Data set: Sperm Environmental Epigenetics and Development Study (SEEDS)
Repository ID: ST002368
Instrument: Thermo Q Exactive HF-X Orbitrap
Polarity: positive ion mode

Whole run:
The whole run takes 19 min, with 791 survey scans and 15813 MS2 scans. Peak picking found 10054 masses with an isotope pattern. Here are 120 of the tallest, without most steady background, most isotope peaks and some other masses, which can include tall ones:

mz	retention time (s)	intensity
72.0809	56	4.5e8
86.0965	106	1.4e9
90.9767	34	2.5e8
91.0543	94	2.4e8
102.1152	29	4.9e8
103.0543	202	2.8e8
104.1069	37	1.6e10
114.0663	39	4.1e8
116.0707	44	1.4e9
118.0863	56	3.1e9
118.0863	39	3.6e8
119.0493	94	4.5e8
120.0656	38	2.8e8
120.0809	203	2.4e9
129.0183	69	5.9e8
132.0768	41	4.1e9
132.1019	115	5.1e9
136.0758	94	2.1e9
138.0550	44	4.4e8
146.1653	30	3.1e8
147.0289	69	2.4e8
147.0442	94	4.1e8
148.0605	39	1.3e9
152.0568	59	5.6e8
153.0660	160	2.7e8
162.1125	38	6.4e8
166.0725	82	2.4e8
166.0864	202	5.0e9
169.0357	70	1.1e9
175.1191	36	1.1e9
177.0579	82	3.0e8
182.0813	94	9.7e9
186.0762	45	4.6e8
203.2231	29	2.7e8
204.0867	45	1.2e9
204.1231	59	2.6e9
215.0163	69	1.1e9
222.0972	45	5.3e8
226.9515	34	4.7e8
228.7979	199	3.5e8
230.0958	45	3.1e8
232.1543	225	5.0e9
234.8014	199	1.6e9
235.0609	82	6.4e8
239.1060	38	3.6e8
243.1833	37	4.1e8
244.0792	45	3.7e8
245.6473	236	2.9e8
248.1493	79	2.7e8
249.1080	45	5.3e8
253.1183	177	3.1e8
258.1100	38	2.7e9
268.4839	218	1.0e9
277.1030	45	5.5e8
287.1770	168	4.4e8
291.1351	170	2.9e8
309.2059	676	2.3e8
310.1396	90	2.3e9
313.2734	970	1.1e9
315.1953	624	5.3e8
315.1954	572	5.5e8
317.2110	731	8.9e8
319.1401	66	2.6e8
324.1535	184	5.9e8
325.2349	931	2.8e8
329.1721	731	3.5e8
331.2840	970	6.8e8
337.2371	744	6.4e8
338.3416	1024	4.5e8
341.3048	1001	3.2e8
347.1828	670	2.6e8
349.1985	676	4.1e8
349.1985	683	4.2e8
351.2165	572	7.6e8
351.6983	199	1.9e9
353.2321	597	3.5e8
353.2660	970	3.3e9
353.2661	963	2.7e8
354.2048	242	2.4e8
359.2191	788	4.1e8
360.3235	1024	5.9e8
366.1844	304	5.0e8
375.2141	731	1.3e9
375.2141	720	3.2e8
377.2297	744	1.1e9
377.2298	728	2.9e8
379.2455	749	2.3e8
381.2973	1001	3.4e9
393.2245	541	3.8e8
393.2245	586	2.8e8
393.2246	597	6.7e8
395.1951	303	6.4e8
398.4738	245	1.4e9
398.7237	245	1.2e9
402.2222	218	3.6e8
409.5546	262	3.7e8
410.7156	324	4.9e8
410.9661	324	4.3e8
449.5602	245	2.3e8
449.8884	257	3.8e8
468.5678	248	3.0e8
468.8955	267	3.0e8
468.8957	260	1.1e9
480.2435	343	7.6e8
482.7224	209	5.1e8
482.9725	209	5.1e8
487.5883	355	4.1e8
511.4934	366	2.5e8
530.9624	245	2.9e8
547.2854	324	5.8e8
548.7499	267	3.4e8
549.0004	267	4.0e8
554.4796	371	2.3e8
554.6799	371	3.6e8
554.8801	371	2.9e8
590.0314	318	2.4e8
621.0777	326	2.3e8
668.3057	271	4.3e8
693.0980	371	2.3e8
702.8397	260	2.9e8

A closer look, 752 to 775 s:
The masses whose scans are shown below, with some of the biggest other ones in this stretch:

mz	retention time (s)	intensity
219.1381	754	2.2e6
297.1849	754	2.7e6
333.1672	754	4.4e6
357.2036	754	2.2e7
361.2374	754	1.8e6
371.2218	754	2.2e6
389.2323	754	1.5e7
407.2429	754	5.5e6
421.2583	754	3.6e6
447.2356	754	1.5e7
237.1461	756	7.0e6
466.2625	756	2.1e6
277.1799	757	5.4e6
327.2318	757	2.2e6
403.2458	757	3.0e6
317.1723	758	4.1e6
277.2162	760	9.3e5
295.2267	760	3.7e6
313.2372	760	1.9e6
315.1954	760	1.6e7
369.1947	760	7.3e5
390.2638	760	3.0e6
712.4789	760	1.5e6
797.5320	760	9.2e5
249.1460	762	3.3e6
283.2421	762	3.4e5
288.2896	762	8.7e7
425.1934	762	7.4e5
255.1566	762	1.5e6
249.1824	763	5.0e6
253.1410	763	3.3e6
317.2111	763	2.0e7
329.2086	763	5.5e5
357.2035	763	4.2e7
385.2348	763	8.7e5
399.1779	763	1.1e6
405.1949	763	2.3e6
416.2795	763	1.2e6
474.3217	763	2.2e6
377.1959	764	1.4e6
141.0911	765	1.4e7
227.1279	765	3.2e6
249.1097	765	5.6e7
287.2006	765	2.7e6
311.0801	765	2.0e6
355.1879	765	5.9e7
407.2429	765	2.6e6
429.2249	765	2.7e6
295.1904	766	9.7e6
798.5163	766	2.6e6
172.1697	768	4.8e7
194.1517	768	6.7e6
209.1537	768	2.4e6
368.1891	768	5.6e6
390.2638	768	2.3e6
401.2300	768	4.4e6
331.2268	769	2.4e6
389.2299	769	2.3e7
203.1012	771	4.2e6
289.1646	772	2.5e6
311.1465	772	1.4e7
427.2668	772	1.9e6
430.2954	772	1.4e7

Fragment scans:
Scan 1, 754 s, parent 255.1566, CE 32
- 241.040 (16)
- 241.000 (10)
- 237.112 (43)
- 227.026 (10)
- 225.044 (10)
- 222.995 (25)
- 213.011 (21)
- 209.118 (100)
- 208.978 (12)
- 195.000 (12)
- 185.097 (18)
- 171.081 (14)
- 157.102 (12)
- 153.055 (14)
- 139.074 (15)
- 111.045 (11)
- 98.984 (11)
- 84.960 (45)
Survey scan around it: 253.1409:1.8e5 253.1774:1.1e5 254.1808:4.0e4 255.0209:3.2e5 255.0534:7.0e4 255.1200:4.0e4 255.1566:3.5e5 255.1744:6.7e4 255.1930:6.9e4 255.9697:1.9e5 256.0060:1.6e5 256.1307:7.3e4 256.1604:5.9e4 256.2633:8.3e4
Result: No confident match or formula. The spectrum may be mixed.

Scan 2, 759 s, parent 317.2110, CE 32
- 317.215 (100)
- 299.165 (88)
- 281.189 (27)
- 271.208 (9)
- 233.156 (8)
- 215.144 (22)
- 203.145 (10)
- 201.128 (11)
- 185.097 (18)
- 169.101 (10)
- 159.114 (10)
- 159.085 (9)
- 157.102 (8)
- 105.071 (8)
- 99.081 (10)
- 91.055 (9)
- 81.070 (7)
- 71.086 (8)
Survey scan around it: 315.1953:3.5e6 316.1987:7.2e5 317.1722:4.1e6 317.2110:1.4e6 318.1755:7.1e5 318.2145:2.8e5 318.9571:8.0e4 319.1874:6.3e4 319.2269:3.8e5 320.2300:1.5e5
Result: Neutral losses: 2 H2O to 281.189. By mass alone: 169.101 C13H13+, 105.071 C8H9+, 99.081 C6H11O+, 81.070 C6H9+, 71.086 C5H11+. The spectrum may be mixed.

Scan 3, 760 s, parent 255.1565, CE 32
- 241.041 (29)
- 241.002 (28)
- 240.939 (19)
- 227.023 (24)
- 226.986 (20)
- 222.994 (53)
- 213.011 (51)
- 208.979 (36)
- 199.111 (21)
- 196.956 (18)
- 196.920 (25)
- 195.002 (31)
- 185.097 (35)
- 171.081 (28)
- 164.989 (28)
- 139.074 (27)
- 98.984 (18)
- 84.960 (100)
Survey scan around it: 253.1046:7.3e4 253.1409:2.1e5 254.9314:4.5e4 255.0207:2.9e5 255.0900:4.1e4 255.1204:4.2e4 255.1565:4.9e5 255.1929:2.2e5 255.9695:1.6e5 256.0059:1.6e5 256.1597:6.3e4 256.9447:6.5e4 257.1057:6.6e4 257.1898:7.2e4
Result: Not annotated. The spectrum may be mixed.

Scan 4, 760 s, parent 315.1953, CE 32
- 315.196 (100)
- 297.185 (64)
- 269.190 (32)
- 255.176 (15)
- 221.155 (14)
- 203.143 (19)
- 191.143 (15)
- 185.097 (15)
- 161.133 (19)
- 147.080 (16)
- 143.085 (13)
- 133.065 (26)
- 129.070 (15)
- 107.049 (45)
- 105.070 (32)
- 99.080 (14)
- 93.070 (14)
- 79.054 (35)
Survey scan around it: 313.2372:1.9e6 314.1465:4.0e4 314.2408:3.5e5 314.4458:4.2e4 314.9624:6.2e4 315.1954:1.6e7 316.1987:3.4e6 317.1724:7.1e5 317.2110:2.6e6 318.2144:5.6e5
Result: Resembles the [M+H-H2O]+ spectrum of Prostaglandin A1 (CCCCCC(O)C=CC1C=CC(=O)C1CCCCCCC(=O)O, m/z 319.2268); the precursor differs by -H4. That gives C20H27O3+. The scaffold is a hypothesis.
Peaks: 79.054 C6H7+; 93.070 C7H9+; 105.070 C8H9+; 107.049 C7H7O+; 129.070 C10H9+; 133.065 C9H9O+; 143.085 C11H11+; 147.080 C10H11O+; 161.133 C12H17+; 185.097 C13H13O+; 191.143 C13H19O+; 203.143 C14H19O+; 269.190 C19H25O+ (CH2O2 lost); 297.185 C20H25O2+ (H2O lost); 315.196 C20H27O3+ (precursor)

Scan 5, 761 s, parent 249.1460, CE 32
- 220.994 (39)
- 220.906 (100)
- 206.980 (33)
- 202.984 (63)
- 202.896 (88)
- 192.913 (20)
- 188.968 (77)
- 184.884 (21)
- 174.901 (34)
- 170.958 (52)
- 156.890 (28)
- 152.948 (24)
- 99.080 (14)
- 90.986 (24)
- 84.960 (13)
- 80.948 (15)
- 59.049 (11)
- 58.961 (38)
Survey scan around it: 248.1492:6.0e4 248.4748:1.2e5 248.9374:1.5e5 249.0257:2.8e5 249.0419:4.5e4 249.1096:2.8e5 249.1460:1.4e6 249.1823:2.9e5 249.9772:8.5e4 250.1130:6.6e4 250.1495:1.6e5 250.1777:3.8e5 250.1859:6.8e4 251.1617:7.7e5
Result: Likely inorganic or metal-containing ion. Confidence 0.80.

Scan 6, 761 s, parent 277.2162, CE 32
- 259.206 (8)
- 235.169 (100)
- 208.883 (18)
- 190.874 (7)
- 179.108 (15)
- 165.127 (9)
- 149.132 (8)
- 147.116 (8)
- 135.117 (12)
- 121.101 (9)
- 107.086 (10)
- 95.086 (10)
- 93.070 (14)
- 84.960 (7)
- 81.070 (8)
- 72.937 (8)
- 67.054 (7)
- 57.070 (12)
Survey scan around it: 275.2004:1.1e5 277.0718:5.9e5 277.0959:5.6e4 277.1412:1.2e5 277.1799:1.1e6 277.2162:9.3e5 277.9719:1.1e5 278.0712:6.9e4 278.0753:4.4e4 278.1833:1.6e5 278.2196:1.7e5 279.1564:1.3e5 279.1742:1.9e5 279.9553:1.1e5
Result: Composition C18H29O2+; not identified further. Confidence 1.00.
Peaks: 57.070 C4H9+; 67.054 C5H7+; 81.070 C6H9+; 93.070 C7H9+; 95.086 C7H11+; 107.086 C8H11+; 121.101 C9H13+; 135.117 C10H15+; 147.116 C11H15+; 149.132 C11H17+; 165.127 C11H17O+; 235.169 C15H23O2+ (C3H6 lost); 259.206 C18H27O+ (H2O lost)

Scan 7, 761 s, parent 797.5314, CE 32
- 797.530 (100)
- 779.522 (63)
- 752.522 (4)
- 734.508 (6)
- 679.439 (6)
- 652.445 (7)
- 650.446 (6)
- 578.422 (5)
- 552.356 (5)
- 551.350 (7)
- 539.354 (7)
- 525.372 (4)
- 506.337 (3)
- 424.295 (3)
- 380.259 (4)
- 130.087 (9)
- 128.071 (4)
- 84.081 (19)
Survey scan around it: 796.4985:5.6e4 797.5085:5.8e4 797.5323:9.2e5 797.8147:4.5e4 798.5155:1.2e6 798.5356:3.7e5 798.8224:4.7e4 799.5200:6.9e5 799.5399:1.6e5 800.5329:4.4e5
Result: Neutral losses: H2O to 779.522. By mass alone: 130.087 C6H12NO2+, 84.081 C5H10N+. Often a marker: 84.081 (lysine or pipecolate immonium); isomers are possible.

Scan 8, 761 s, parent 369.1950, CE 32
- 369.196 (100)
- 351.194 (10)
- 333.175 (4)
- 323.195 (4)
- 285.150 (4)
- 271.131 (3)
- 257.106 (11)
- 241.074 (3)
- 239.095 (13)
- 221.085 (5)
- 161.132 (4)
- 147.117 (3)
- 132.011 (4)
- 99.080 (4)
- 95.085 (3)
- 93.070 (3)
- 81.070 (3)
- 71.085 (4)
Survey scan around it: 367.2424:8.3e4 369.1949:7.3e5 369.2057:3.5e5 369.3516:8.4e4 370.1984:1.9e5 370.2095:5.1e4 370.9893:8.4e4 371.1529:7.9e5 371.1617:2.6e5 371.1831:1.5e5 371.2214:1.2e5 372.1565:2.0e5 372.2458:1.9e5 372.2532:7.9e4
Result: Neutral losses: 2 H2O to 333.175. By mass alone: 147.117 C11H15+, 95.085 C7H11+, 93.070 C7H9+, 81.070 C6H9+, 71.085 C5H11+.

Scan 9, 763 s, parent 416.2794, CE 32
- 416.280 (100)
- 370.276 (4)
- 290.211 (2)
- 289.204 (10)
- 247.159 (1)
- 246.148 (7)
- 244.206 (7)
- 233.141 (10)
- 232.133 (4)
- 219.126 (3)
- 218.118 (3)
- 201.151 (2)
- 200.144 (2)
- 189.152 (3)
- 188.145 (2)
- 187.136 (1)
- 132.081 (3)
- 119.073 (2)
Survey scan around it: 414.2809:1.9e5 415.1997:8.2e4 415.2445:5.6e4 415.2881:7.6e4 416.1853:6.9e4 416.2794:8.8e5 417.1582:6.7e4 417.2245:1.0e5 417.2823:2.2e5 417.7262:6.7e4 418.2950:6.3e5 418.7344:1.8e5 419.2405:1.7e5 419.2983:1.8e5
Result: Composition C25H38NO4+; not identified further. Confidence 0.98.
Peaks: 119.073 C8H9N+•; 132.081 C9H10N+; 187.136 C13H17N+•; 189.152 C13H19N+•; 200.144 C14H18N+; 201.151 C14H19N+•; 218.118 C13H16NO2+; 219.126 C13H17NO2+•; 232.133 C14H18NO2+; 233.141 C14H19NO2+•; 244.206 C17H26N+; 246.148 C15H20NO2+; 289.204 C18H27NO2+•; 290.211 C18H28NO2+; 416.280 C25H38NO4+ (precursor)

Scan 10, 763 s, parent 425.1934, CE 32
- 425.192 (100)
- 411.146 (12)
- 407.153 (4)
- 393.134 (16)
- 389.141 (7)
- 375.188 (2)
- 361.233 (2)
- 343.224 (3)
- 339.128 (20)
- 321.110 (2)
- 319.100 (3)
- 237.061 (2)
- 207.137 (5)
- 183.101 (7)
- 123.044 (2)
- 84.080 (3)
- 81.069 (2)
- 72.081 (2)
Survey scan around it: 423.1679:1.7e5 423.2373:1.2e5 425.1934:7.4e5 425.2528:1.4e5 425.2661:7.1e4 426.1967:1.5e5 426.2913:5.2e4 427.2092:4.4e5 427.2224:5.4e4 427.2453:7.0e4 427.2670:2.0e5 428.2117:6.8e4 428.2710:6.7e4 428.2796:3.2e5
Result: By mass alone: 123.044 C7H7O2+, 84.080 C5H10N+, 81.069 C6H9+, 72.081 C4H10N+.

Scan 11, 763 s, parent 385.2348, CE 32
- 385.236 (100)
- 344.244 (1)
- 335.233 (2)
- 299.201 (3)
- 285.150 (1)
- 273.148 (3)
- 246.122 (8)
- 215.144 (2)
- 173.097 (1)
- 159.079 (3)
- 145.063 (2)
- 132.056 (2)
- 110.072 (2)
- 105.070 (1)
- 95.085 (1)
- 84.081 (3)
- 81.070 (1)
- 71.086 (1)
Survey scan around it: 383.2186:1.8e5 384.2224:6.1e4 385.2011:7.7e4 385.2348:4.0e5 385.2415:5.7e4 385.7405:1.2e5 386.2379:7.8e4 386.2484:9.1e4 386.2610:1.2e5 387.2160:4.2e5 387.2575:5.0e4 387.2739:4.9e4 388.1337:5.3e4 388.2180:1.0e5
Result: By mass alone: 132.056 C7H6N3+, 110.072 C5H8N3+, 105.070 C8H9+, 95.085 C7H11+, 84.081 C5H10N+, 81.070 C6H9+, 71.086 C5H11+. Often a marker: 110.072 (histidine immonium), 84.081 (lysine or pipecolate immonium); isomers are possible.

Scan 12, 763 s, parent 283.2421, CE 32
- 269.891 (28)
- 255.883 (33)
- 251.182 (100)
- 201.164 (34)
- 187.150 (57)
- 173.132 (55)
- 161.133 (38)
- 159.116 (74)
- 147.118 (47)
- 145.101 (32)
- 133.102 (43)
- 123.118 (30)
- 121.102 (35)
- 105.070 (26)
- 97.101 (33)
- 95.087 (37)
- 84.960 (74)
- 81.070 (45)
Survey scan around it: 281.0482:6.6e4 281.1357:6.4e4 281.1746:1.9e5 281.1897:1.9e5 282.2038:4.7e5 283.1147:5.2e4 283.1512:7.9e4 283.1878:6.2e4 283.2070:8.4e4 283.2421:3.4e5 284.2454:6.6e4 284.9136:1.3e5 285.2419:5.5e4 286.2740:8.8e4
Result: By mass alone: 173.132 C13H17+, 145.101 C11H13+, 105.070 C8H9+, 97.101 C7H13+, 81.070 C6H9+.

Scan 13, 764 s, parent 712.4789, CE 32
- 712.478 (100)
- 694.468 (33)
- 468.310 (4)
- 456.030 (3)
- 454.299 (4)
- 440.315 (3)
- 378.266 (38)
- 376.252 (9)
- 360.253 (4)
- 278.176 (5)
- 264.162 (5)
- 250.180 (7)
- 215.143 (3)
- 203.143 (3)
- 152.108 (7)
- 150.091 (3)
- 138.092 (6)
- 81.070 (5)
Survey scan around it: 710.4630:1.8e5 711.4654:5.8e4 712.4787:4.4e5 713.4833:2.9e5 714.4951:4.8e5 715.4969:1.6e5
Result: Ion formula probably C42H66NO8+. Confidence 0.61.
Peaks: 81.070 C6H9+; 138.092 C8H12NO+; 150.091 C9H12NO+; 152.108 C9H14NO+; 203.143 C14H19O+; 215.143 C15H19O+; 250.180 C15H24NO2+; 278.176 C16H24NO3+; 360.253 C22H34NO3+; 378.266 C22H36NO4+; 440.315 C28H42NO3+; 468.310 C29H42NO4+; 694.468 C42H64NO7+ (H2O lost); 712.478 C42H66NO8+ (precursor)
Ranked candidates for C42H65NO8 [M+H]+: C=C1CCCC(=O)C2(CCC(C)CN)CCC(C3CC(C)C(=O)O3)=C(C)C2C=C(C)C(O)CC2OC3(CCC4(OC(CCC4(C)O)C1)O3)CC2C (24%); something else (76%)

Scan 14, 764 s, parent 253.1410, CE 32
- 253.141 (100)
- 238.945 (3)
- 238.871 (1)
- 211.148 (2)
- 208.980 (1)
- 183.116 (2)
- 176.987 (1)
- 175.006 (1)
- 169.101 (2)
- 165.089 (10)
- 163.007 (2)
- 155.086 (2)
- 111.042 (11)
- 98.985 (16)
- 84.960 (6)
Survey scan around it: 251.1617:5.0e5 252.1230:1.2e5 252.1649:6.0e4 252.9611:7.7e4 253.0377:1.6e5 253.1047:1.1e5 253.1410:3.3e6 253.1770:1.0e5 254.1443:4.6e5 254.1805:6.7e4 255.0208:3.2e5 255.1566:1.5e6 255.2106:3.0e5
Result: Ranked ion formulas (unconfirmed): C12H22NaO4+, score 0.18.

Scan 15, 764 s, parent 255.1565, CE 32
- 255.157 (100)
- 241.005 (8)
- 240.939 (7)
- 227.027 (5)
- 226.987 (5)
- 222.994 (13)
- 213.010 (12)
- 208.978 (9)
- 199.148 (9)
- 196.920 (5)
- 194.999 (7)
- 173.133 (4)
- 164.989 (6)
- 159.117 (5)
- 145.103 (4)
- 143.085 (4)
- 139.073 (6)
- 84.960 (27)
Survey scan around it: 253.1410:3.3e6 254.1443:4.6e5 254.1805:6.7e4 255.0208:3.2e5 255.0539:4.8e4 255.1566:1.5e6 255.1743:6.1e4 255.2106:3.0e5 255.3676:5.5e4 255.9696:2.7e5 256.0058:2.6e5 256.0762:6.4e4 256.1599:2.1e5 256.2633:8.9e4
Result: Not annotated.

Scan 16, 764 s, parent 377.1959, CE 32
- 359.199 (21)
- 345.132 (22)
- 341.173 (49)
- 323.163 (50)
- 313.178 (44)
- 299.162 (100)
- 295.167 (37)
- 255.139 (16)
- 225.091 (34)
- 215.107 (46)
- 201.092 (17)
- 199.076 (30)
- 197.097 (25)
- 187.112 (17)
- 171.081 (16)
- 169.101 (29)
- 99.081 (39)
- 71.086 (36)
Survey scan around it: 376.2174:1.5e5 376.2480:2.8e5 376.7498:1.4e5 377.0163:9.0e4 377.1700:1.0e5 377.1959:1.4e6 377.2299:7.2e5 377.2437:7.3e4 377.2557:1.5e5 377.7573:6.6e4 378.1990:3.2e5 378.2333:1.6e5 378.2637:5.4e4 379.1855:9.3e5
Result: Ion C21H29O6+, likely [M+H]+ of C21H28O6; structure open.

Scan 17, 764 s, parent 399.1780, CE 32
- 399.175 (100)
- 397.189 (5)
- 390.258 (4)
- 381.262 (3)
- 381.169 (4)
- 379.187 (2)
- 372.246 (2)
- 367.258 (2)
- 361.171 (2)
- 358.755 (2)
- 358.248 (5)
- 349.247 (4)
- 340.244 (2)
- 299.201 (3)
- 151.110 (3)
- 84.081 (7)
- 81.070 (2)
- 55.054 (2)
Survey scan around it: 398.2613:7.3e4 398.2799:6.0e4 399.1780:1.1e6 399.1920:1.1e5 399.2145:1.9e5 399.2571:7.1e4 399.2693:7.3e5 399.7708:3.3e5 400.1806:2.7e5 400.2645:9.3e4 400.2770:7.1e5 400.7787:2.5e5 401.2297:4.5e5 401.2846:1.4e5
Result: By mass alone: 84.081 C5H10N+, 81.070 C6H9+, 55.054 C4H7+. Often a marker: 84.081 (lysine or pipecolate immonium); isomers are possible. The spectrum may be mixed.

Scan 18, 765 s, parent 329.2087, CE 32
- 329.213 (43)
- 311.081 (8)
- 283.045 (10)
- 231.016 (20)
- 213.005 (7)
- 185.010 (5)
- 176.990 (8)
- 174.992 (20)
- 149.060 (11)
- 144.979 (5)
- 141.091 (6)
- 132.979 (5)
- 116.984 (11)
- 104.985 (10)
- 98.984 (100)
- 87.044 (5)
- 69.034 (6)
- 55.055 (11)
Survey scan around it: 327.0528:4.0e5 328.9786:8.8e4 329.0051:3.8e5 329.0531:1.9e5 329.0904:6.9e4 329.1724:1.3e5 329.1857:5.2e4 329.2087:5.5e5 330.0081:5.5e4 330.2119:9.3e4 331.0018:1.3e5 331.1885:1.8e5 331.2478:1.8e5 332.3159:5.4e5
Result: By mass alone: 141.091 C8H13O2+, 87.044 C4H7O2+, 69.034 C4H5O+, 55.055 C4H7+. The spectrum may be mixed.

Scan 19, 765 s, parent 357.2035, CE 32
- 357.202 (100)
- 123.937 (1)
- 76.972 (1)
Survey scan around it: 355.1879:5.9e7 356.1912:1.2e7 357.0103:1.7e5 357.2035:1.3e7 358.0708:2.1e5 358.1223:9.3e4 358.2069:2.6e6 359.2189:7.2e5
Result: Ion formula probably C20H30NaO4+. This scan alone may not settle the call.

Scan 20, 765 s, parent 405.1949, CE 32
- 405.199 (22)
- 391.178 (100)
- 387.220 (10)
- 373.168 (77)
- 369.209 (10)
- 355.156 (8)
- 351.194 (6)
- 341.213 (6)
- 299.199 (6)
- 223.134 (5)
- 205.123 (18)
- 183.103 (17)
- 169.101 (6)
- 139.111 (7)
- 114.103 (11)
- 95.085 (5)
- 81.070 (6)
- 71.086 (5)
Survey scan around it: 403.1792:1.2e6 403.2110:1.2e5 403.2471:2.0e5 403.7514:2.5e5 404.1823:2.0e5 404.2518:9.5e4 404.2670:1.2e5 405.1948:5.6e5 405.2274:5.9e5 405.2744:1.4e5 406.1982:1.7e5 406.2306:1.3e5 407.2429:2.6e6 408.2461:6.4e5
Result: Neutral losses: CH4O to 373.168. By mass alone: 169.101 C13H13+, 139.111 C9H15O+, 114.103 C5H12N3+, 95.085 C7H11+, 81.070 C6H9+. The spectrum may be mixed.

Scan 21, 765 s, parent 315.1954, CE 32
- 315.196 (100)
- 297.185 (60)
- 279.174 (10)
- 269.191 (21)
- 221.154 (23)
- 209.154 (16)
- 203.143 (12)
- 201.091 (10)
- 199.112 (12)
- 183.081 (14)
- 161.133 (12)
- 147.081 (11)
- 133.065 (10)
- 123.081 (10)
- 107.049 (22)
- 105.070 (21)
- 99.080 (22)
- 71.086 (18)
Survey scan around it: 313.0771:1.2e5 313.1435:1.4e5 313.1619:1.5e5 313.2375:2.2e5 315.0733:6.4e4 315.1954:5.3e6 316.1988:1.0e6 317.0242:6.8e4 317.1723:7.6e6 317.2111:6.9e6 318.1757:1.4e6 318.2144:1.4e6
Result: Composition C20H27O3+; not identified further. Confidence 1.00.
Peaks: 71.086 C5H11+; 99.080 C6H11O+; 105.070 C8H9+; 107.049 C7H7O+; 123.081 C8H11O+; 133.065 C9H9O+; 147.081 C10H11O+; 161.133 C12H17+; 183.081 C13H11O+; 199.112 C14H15O+; 201.091 C13H13O2+; 203.143 C14H19O+; 209.154 C13H21O2+; 221.154 C14H21O2+ (C6H6O lost); 269.191 C19H25O+ (CH2O2 lost); 279.174 C20H23O+ (2 H2O lost); 297.185 C20H25O2+ (H2O lost); 315.196 C20H27O3+ (precursor)

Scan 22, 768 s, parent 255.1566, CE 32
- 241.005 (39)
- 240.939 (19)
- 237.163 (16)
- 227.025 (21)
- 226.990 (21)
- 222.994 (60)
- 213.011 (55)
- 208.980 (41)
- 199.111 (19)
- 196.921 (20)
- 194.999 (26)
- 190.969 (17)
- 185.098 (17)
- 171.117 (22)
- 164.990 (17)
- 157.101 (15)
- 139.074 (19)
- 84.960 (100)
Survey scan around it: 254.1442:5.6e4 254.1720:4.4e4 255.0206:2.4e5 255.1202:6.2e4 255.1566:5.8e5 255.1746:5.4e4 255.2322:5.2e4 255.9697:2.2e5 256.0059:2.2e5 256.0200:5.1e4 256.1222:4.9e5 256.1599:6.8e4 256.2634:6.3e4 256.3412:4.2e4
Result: No confident match or formula.

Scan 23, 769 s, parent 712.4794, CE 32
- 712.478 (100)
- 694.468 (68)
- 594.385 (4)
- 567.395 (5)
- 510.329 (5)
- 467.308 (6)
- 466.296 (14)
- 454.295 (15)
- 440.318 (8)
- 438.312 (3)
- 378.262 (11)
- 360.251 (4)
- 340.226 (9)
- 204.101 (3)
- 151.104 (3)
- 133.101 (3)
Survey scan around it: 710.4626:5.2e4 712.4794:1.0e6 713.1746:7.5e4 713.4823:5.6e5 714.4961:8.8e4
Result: Unassigned.

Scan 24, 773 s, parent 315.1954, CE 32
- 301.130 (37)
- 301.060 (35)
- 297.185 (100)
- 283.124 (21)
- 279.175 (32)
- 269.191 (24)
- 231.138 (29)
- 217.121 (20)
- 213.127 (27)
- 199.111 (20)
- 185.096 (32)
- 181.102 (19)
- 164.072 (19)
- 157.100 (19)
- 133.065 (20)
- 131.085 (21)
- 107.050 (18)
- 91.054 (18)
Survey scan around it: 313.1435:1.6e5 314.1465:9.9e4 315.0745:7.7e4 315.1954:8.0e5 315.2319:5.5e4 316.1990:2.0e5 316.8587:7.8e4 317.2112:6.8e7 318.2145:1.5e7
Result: Neutral losses: H2O to 297.185, 2 H2O to 279.175, CH2O2 to 269.191. By mass alone: 107.050 C7H7O+, 91.054 C7H7+. Often a marker: 91.054 (benzyl or tropylium); isomers are possible.

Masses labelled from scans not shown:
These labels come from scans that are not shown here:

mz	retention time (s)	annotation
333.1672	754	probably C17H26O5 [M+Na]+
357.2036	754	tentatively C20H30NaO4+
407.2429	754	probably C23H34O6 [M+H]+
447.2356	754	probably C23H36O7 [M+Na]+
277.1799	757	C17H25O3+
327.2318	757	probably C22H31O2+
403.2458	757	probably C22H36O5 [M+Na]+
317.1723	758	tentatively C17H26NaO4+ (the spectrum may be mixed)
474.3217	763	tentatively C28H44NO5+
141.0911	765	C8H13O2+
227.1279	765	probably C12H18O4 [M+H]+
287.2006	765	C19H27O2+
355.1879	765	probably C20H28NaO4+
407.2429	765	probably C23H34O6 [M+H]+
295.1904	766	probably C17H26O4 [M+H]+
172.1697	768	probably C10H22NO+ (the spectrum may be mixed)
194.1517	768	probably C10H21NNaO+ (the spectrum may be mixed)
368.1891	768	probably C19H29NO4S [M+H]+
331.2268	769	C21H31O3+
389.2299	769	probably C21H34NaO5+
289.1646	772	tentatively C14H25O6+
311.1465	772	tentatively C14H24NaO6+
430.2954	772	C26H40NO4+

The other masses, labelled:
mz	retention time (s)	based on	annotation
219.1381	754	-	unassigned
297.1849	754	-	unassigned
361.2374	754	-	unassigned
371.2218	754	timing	probably [M+H-2H2O]+ of the molecule that gives 407.2429 (C23H34O6)
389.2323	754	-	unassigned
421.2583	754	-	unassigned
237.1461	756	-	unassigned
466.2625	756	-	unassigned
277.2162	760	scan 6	C18H29O2+
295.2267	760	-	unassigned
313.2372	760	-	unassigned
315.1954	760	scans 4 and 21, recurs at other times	C20H27O3+ (perhaps background, or a peak's tail)
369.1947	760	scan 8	unassigned
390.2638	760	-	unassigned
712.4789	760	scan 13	tentatively C42H66NO8+
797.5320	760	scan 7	unassigned
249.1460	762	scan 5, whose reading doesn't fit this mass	unassigned
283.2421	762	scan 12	unassigned
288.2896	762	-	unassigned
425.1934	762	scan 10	unassigned
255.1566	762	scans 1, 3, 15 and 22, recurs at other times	unassigned (perhaps background, or a peak's tail)
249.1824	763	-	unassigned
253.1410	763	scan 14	unassigned
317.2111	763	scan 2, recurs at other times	unassigned (perhaps background, or a peak's tail)
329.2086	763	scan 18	unassigned
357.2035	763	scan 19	tentatively C20H30NaO4+
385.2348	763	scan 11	unassigned
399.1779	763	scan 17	unassigned
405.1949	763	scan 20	unassigned
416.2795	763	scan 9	C25H38NO4+
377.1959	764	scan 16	probably C21H28O6 [M+H]+
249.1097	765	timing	probably [M+Na]+ of the molecule that gives 227.1279 (C12H18O4)
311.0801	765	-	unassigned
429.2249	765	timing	probably [M+Na]+ of the molecule that gives 407.2429 (C23H34O6)
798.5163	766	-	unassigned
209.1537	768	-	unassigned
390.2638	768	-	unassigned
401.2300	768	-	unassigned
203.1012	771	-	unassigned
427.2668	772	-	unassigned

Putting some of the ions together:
- At 754 s, 2 masses probably come from one molecule, C23H34O6: 407.2429 [M+H]+ and 371.2218 [M+H-2H2O]+.
- At 765 s, 2 masses probably come from one molecule, C12H18O4: 227.1279 [M+H]+ and 249.1097 [M+Na]+.
- At 765 s, 2 masses probably come from one molecule, C23H34O6: 407.2429 [M+H]+ and 429.2249 [M+Na]+.